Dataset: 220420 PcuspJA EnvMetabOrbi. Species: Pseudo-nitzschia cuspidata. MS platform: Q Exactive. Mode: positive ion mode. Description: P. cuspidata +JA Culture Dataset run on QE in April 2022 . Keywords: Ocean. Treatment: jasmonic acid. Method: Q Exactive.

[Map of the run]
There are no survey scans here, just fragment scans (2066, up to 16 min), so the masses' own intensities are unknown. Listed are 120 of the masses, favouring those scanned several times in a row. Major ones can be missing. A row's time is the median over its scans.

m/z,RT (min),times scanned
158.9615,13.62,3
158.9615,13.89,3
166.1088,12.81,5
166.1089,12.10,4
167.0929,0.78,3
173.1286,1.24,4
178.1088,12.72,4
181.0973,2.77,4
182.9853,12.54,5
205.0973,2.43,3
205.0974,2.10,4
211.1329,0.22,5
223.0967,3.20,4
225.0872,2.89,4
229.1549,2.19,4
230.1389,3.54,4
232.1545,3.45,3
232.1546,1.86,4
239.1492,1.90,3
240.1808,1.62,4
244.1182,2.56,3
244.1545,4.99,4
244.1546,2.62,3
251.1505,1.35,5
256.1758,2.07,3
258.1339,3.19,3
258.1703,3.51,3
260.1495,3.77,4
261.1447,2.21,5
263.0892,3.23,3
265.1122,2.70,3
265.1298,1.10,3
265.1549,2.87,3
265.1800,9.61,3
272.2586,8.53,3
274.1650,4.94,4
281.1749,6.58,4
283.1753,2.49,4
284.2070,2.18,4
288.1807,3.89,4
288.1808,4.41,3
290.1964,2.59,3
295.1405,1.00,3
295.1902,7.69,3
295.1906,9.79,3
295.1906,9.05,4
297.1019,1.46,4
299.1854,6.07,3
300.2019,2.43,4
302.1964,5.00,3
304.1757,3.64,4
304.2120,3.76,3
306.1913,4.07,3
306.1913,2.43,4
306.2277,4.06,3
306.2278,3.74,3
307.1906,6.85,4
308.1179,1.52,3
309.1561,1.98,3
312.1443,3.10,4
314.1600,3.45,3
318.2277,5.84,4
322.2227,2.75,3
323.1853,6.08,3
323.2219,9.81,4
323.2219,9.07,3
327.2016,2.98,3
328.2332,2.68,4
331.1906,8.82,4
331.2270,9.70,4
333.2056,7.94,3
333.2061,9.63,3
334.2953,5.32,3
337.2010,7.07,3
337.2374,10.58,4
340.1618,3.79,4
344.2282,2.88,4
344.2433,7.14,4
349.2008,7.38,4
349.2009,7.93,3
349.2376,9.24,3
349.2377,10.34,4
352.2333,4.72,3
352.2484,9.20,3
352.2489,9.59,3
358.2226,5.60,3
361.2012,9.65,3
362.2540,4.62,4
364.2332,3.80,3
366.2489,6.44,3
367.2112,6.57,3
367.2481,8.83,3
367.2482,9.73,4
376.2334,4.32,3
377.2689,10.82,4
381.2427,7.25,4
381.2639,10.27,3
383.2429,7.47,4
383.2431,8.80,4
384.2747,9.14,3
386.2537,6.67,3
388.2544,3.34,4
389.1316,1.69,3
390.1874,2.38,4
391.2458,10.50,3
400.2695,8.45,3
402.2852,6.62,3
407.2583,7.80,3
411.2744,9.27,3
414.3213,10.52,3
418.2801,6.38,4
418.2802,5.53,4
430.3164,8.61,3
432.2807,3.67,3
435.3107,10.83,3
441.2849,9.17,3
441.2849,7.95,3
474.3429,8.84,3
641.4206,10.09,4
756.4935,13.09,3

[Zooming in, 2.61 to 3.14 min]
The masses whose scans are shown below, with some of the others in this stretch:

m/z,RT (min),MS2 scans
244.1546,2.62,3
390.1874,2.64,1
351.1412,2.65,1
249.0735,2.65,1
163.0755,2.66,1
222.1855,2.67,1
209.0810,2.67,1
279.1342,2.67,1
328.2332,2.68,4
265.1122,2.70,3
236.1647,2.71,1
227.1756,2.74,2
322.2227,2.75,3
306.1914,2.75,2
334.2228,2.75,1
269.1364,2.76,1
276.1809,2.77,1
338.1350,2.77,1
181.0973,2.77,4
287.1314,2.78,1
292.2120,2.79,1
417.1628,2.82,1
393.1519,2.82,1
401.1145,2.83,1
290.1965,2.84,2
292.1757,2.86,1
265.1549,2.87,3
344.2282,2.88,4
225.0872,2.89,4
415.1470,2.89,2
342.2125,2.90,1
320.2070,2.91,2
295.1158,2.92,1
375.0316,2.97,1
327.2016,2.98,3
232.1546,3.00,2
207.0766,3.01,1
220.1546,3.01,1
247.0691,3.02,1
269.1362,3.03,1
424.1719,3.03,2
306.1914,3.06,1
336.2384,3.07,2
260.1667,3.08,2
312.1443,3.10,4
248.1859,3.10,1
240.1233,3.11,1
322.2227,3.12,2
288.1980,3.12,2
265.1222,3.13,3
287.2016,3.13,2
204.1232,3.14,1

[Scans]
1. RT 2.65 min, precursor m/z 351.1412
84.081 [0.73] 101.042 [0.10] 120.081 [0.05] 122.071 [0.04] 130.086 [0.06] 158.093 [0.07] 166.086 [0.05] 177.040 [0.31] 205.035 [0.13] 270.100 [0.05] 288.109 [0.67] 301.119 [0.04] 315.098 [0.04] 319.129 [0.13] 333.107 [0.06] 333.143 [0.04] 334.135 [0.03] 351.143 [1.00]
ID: C14H27N2O4S2+; most likely C14H26N2O4S2 as [M+H]+. No structure assigned. Estimated probability 0.90.
Peak assignments: 351.143 C14H27N2O4S2+ precursor; 288.109 C13H22NO2S2+ (CH5NO2 lost); 205.035 C8H13O2S2+; 177.040 C7H13OS2+; 166.086 C9H12NO2+; 130.086 C6H12NO2+; 120.081 C8H10N+; 101.042 C5H9S+; 84.081 C5H10N+

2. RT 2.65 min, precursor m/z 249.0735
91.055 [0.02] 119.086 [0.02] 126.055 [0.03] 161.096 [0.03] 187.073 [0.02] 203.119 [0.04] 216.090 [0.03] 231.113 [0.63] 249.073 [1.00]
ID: The ion is C11H14NaO5+. Another ion of the same compound would help confirm this.

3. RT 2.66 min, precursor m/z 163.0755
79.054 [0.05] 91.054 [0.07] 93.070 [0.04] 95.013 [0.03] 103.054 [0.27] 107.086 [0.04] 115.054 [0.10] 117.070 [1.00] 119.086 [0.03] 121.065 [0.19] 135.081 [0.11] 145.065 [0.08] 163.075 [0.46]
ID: The ion is C10H11O2+. Possibly formed in the source. Estimated probability 0.93.
Peak assignments: 163.075 C10H11O2+ precursor; 145.065 C10H9O+ (H2O lost); 135.081 C9H11O+ (CO lost); 121.065 C8H9O+ (C2H2O lost); 117.070 C9H9+ (CH2O2 lost); 115.054 C9H7+ (CH4O2 lost); 107.086 C8H11+ (C2O2 lost); 103.054 C8H7+ (C2H4O2 lost); 91.054 C7H7+ (C3H4O2 lost); 79.054 C6H7+ (C4H4O2 lost)

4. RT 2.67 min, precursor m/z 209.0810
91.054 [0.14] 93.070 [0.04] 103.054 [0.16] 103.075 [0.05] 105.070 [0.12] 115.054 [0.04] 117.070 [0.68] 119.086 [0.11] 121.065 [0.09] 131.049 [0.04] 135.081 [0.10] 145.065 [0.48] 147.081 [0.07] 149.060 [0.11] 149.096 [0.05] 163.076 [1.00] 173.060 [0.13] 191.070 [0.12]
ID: The ion is C11H13O4+. Estimated probability 0.99.
Peak assignments: 191.070 C11H11O3+ (H2O lost); 173.060 C11H9O2+ (2 H2O lost); 163.076 C10H11O2+ (CH2O2 lost); 149.060 C9H9O2+ (C2H4O2 lost); 147.081 C10H11O+ (CH2O3 lost); 145.065 C10H9O+ (CH2O2 + H2O lost); 135.081 C9H11O+ (C2H2O3 lost); 131.049 C9H7O+ (C2H6O3 lost); 121.065 C8H9O+ (C3H4O3 lost); 119.086 C9H11+ (C2H2O4 lost); 117.070 C9H9+ (C2H4O4 lost); 105.070 C8H9+; 103.054 C8H7+; 91.054 C7H7+

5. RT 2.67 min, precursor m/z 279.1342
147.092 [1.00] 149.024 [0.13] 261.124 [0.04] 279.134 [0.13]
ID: [M+H]+ of C14H18N2O4, probably alpha-ribazole, Cc1cc2ncn(C3OC(CO)C(O)C3O)c2cc1C. Estimated probability 0.79. Likely class: Nucleoside and nucleotide analogues.
Peak assignments: 279.134 C14H19N2O4+ precursor; 149.024 C8H5O3+; 147.092 C9H11N2+ (piece *n1cnc2cc(C)c(C)cc21)
Structure candidates for C14H18N2O4 [M+H]+, most likely first: alpha-ribazole, Cc1cc2ncn(C3OC(CO)C(O)C3O)c2cc1C, p=0.79; none of these, p=0.21

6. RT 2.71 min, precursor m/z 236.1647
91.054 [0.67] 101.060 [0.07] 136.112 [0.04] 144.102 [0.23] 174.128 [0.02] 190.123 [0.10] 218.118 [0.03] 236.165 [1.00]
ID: The ion is C14H22NO2+. Estimated probability 0.99.
Peak assignments: 236.165 C14H22NO2+ precursor; 190.123 C12H16NO+ (C2H6O lost); 144.102 C7H14NO2+ (C7H8 lost); 136.112 C9H14N+; 101.060 C5H9O2+; 91.054 C7H7+
Structure candidates for C14H22NO2 [M]+, most likely first: C[N+](C)(CCCCC(=O)O)Cc1ccccc1 (in silico), p=0.17; none of these, p=0.83

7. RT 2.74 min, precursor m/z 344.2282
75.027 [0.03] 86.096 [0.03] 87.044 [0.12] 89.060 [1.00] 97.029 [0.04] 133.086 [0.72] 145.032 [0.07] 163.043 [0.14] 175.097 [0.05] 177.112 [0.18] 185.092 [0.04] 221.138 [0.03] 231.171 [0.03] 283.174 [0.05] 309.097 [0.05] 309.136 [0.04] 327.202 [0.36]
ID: Likely heptaethylene glycol, OCCOCCOCCOCCOCCOCCOCCO or a close isomer (C14H30O8, [M+NH4]+). Estimated probability 0.88.
Peak assignments: 327.202 C14H31O8+ (NH3 lost); 177.112 C8H17O4+; 175.097 C8H15O4+; 97.029 C5H5O2+; 89.060 C4H9O2+; 87.044 C4H7O2+

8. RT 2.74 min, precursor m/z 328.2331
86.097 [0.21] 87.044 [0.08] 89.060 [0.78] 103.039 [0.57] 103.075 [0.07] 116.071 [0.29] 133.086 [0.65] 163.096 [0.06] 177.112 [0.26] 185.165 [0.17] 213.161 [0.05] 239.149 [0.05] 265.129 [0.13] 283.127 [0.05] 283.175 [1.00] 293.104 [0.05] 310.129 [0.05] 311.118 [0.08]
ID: Ion formula probably C14H34NO7+. Estimated probability 0.89.
Peak assignments: 283.175 C12H27O7+ (C2H7N lost); 239.149 C10H23O6+ (C4H11NO lost); 177.112 C8H17O4+; 163.096 C7H15O4+; 103.075 C5H11O2+; 103.039 C4H7O3+; 89.060 C4H9O2+; 87.044 C4H7O2+

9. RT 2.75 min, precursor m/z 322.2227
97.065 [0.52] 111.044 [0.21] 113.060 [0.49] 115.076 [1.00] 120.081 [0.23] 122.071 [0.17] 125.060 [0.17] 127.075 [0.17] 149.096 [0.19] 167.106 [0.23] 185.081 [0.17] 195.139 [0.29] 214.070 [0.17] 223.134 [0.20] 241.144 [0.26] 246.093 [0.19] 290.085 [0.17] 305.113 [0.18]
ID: Ion formula probably C15H32NO6+. Estimated probability 0.57.
Peak assignments: 241.144 C13H21O4+; 223.134 C13H19O3+; 195.139 C12H19O2+; 167.106 C10H15O2+; 149.096 C10H13O+; 127.075 C7H11O2+; 125.060 C7H9O2+; 120.081 C8H10N+; 115.076 C6H11O2+; 113.060 C6H9O2+; 111.044 C6H7O2+; 97.065 C6H9O+

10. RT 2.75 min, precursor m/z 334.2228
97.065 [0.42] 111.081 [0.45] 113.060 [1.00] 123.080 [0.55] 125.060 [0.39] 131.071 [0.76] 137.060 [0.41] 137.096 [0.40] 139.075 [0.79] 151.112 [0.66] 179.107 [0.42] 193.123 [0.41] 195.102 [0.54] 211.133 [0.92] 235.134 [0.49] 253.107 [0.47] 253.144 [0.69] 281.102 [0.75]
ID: Ion formula probably C16H32NO6+. The call may need more than this one scan. Estimated probability 0.66.
Peak assignments: 253.144 C14H21O4+; 235.134 C14H19O3+; 179.107 C11H15O2+; 151.112 C10H15O+; 139.075 C8H11O2+; 137.060 C8H9O2+; 131.071 C6H11O3+; 125.060 C7H9O2+; 113.060 C6H9O2+; 111.081 C7H11O+; 97.065 C6H9O+

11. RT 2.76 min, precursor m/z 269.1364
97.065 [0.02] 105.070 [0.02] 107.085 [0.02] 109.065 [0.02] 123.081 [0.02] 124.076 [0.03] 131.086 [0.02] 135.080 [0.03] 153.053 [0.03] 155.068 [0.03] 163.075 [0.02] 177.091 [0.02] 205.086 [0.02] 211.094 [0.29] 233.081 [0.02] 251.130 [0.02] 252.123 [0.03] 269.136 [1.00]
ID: Fragments with one fitting formula: 135.080 C9H11O+, 131.086 C10H11+, 124.076 C7H10NO+, 109.065 C7H9O+, 107.085 C8H11+, 105.070 C8H9+, 97.065 C6H9O+. No formula scored well. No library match.

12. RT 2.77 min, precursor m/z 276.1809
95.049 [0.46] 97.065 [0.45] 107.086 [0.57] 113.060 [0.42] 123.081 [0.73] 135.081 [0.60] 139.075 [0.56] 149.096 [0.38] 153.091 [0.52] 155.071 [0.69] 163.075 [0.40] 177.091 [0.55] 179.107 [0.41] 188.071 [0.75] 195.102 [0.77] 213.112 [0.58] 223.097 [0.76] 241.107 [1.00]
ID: Ion formula probably C13H26NO5+. Another ion of the same compound would help confirm this. Estimated probability 0.84.
Peak assignments: 213.112 C11H17O4+; 195.102 C11H15O3+; 179.107 C11H15O2+; 177.091 C11H13O2+; 163.075 C10H11O2+; 149.096 C10H13O+; 139.075 C8H11O2+; 135.081 C9H11O+; 113.060 C6H9O2+; 107.086 C8H11+; 97.065 C6H9O+; 95.049 C6H7O+

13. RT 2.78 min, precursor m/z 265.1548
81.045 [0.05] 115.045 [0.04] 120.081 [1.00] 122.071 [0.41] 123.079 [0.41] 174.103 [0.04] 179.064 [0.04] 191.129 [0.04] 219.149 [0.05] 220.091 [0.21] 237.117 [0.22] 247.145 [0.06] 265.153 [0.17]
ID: C14H21N2O3+; most likely C14H20N2O3 as [M+H]+. No structure assigned.

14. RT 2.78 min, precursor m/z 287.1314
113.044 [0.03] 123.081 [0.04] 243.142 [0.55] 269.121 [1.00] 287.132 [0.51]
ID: Losses from the precursor: H2O to 269.121, CO2 to 243.142. Formula candidates: C14H23O4S+ 0.47. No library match.

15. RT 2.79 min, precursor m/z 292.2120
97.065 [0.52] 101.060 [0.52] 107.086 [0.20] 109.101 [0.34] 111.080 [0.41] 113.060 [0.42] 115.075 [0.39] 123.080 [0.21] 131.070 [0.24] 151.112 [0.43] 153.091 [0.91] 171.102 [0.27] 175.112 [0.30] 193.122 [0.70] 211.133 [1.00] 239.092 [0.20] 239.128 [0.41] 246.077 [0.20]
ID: Ion formula probably C14H30NO5+. Estimated probability 0.65.
Peak assignments: 211.133 C12H19O3+; 193.122 C12H17O2+; 175.112 C12H15O+; 153.091 C9H13O2+; 151.112 C10H15O+; 131.070 C6H11O3+; 115.075 C6H11O2+; 113.060 C6H9O2+; 111.080 C7H11O+; 109.101 C8H13+; 107.086 C8H11+; 101.060 C5H9O2+; 97.065 C6H9O+

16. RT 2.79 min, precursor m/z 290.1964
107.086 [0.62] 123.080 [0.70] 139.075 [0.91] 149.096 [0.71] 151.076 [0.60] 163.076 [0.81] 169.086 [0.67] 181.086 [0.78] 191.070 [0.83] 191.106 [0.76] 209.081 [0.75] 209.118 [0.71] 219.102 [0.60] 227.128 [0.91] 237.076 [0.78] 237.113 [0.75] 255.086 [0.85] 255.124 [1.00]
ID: The ion is C14H28NO5+. A better scan would help confirm this. Estimated probability 0.97.
Peak assignments: 227.128 C12H19O4+; 209.118 C12H17O3+; 191.106 C12H15O2+; 151.076 C9H11O2+; 149.096 C10H13O+; 139.075 C8H11O2+; 107.086 C8H11+

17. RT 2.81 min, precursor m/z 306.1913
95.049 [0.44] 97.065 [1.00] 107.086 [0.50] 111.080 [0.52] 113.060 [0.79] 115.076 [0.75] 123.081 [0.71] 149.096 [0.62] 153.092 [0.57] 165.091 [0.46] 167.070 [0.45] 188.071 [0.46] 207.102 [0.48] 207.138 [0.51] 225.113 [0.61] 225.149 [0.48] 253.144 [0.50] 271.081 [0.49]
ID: Ion formula probably C14H28NO6+. Estimated probability 0.57.
Peak assignments: 253.144 C14H21O4+ (2 H2O + NH3 lost); 225.149 C13H21O3+; 225.113 C12H17O4+; 207.138 C13H19O2+; 207.102 C12H15O3+; 167.070 C9H11O3+; 165.091 C10H13O2+; 153.092 C9H13O2+; 149.096 C10H13O+; 115.076 C6H11O2+; 113.060 C6H9O2+; 111.080 C7H11O+; 107.086 C8H11+; 97.065 C6H9O+; 95.049 C6H7O+

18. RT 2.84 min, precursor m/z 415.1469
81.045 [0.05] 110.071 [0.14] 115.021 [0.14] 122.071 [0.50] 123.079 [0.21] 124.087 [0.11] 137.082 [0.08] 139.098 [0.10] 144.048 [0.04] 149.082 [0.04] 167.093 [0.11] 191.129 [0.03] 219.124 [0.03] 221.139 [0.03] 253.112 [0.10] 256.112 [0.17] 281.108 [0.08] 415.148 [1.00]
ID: Formula candidates: C18H20FN8OS+ 0.75; C17H27N4O4S2+ 0.25. The first would be C18H19FN8OS as [M+H]+. Assuming C18H20FN8OS+: assigned product ions: 253.112 C11H17N4OS+, 219.124 C11H15N4O+, 191.129 C10H15N4+, 167.093 C7H11N4O+, 149.082 C7H9N4+, 144.048 C6H10NOS+, 139.098 C6H11N4+, 137.082 C6H9N4+, 124.087 C6H10N3+, 122.071 C6H8N3+, 115.021 C5H7OS+, 110.071 C5H8N3+, 81.045 C4H5N2+. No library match.

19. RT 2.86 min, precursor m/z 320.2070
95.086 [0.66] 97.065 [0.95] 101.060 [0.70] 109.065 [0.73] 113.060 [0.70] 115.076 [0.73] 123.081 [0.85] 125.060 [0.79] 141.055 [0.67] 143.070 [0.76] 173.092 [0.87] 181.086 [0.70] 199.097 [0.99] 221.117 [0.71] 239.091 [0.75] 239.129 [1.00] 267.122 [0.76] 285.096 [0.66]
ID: Ion formula probably C15H30NO6+. The call may need more than this one scan. Estimated probability 0.61.
Peak assignments: 239.129 C13H19O4+; 221.117 C13H17O3+; 143.070 C7H11O3+; 141.055 C7H9O3+; 125.060 C7H9O2+; 115.076 C6H11O2+; 113.060 C6H9O2+; 109.065 C7H9O+; 101.060 C5H9O2+; 97.065 C6H9O+; 95.086 C7H11+

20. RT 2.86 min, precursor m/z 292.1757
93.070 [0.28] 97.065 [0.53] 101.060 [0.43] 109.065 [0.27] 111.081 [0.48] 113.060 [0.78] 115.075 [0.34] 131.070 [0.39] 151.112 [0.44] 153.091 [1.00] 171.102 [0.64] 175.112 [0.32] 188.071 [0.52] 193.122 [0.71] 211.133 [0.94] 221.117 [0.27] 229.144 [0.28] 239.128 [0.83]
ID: C13H26NO6+; most likely C13H22O6 as [M+NH4]+. No structure assigned. Estimated probability 0.84.
Peak assignments: 239.128 C13H19O4+ (2 H2O + NH3 lost); 229.144 C12H21O4+ (CH5NO2 lost); 221.117 C13H17O3+; 211.133 C12H19O3+; 193.122 C12H17O2+; 175.112 C12H15O+; 171.102 C9H15O3+; 153.091 C9H13O2+; 151.112 C10H15O+; 131.070 C6H11O3+; 115.075 C6H11O2+; 113.060 C6H9O2+; 111.081 C7H11O+; 109.065 C7H9O+; 101.060 C5H9O2+; 97.065 C6H9O+; 93.070 C7H9+

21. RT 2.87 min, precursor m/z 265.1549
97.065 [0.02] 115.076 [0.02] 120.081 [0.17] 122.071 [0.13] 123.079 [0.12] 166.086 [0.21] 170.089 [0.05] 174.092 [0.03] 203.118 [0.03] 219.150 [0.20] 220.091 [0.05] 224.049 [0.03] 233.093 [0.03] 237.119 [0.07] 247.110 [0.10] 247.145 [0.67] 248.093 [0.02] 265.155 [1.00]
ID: The ion is C14H21N2O3+. Estimated probability 0.98.
Peak assignments: 265.155 C14H21N2O3+ precursor; 247.145 C14H19N2O2+ (H2O lost); 219.150 C13H19N2O+ (CH2O2 lost); 203.118 C12H15N2O+ (C2H6O2 lost); 174.092 C11H12NO+ (C3H9NO2 lost); 166.086 C9H12NO2+ (C5H9NO lost); 120.081 C8H10N+

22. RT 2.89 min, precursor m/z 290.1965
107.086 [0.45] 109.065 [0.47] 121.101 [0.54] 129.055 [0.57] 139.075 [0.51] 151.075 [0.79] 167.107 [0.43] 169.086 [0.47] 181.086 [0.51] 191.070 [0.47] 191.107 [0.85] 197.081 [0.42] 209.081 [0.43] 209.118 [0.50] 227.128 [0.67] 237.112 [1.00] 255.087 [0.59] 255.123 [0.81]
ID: The ion is C14H28NO5+. A better scan would help confirm this. Estimated probability 0.97.
Peak assignments: 227.128 C12H19O4+; 209.118 C12H17O3+; 191.107 C12H15O2+; 151.075 C9H11O2+; 139.075 C8H11O2+; 129.055 C6H9O3+; 109.065 C7H9O+; 107.086 C8H11+

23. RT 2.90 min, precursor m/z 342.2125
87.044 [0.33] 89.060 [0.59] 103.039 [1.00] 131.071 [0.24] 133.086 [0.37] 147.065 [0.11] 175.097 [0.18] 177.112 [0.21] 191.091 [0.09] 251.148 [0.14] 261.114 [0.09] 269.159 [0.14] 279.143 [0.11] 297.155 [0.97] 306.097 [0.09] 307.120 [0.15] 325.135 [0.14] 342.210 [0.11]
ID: [M+NH4]+ of C14H28O8; a weak lead is CCOC(=O)COCCOCCOCCOCCOCCO or something close to it. Estimated probability 0.51.
Peak assignments: 342.210 C14H32NO8+ precursor; 297.155 C12H25O8+ (C2H7N lost); 269.159 C11H25O7+ (C3H7NO lost); 251.148 C11H23O6+ (C3H9NO2 lost); 177.112 C8H17O4+; 175.097 C8H15O4+; 147.065 C6H11O4+; 131.071 C6H11O3+; 103.039 C4H7O3+; 89.060 C4H9O2+; 87.044 C4H7O2+
Structure candidates for C14H28O8 [M+NH4]+, most likely first: CCOC(=O)COCCOCCOCCOCCOCCO, p=0.42; none of these, p=0.58

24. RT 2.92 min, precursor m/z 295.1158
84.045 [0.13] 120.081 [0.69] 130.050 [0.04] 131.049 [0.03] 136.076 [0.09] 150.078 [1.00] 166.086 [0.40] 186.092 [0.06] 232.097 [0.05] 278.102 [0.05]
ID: Fragments with one fitting formula: 166.086 C9H12NO2+, 150.078 C6H8N5+, 136.076 C8H10NO+, 120.081 C8H10N+, 84.045 C4H6NO+. Commonly read as 120.081 (phenylalanine immonium), though other structures fit. No formula scored well. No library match.

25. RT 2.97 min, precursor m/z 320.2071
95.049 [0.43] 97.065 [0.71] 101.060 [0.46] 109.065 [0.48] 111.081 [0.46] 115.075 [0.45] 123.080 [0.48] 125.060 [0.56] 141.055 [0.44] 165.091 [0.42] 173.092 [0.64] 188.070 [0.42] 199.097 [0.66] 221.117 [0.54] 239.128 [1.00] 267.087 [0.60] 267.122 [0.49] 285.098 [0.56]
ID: Ion formula probably C15H30NO6+. The call may need more than this one scan. Estimated probability 0.58.
Peak assignments: 239.128 C13H19O4+; 221.117 C13H17O3+; 165.091 C10H13O2+; 141.055 C7H9O3+; 125.060 C7H9O2+; 115.075 C6H11O2+; 111.081 C7H11O+; 109.065 C7H9O+; 101.060 C5H9O2+; 97.065 C6H9O+; 95.049 C6H7O+

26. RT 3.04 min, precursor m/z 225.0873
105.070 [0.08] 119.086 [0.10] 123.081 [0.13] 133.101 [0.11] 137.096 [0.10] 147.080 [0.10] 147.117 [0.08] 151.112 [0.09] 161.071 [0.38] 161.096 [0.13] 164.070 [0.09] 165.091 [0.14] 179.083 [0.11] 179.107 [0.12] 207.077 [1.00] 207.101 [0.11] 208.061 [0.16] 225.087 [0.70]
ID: C10H13N2O4+; most likely C10H12N2O4 as [M+H]+. No structure assigned. Estimated probability 0.74.
Peak assignments: 225.087 C10H13N2O4+ precursor; 208.061 C10H10NO4+ (NH3 lost); 207.077 C10H11N2O3+ (H2O lost); 164.070 C9H10NO2+ (CH3NO2 lost); 161.071 C9H9N2O+ (CH2O2 + H2O lost); 119.086 C9H11+; 105.070 C8H9+

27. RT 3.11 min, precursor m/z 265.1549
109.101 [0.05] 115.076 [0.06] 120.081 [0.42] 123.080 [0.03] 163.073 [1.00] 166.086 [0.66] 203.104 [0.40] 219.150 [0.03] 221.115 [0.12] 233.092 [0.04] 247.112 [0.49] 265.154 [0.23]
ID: The ion is C14H21N2O3+. A better scan would help confirm this.

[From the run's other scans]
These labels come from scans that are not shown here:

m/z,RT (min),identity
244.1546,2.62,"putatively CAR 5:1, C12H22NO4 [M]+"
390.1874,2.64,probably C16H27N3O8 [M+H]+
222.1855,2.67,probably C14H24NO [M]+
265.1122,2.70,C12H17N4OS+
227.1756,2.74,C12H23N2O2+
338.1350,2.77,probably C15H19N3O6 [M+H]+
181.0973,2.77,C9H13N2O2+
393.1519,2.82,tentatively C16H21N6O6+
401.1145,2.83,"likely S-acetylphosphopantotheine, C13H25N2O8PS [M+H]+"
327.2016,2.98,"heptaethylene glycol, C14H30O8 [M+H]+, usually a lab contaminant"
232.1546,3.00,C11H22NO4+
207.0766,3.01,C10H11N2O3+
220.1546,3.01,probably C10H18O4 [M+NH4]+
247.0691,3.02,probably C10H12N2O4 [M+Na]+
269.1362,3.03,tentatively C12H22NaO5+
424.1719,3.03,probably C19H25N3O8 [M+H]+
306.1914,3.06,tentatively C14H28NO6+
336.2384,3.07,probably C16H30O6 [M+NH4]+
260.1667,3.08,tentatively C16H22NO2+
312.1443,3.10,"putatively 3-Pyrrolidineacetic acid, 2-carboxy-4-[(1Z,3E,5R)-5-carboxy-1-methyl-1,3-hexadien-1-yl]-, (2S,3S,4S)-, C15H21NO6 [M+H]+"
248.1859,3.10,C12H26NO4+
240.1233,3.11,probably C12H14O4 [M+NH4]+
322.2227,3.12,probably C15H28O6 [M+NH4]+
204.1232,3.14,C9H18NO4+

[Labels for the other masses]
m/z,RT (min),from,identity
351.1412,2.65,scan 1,probably C14H26N2O4S2 [M+H]+
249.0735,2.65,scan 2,probably C11H14NaO5+
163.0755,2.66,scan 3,probably C10H11O2+
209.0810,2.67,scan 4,C11H13O4+
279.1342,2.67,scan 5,"likely alpha-ribazole, C14H18N2O4 [M+H]+"
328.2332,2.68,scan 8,"tentatively C14H34NO7+, in a PEG-type series, so probably a contaminant"
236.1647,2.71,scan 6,C14H22NO2+
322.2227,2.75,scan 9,tentatively C15H32NO6+
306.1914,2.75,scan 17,tentatively C14H28NO6+
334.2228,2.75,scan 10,tentatively C16H32NO6+
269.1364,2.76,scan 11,unknown
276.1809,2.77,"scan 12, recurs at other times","tentatively C13H26NO5+ (perhaps background, or a peak's tail)"
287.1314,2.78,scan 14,unknown
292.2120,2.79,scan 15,tentatively C14H30NO5+
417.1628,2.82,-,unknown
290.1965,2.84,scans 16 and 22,probably C14H28NO5+
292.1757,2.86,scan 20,probably C13H22O6 [M+NH4]+
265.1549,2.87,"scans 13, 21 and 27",probably C14H20N2O3 [M+H]+
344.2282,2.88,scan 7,"likely heptaethylene glycol or an isomer, C14H30O8 [M+NH4]+, usually a lab contaminant"
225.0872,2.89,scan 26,probably C10H12N2O4 [M+H]+
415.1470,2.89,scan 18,unknown
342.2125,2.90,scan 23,"tentatively CCOC(=O)COCCOCCOCCOCCOCCO or an isomer, C14H28O8 [M+NH4]+, usually a lab contaminant"
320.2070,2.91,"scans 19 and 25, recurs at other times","tentatively C15H30NO6+ (perhaps background, or a peak's tail)"
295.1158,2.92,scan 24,unknown
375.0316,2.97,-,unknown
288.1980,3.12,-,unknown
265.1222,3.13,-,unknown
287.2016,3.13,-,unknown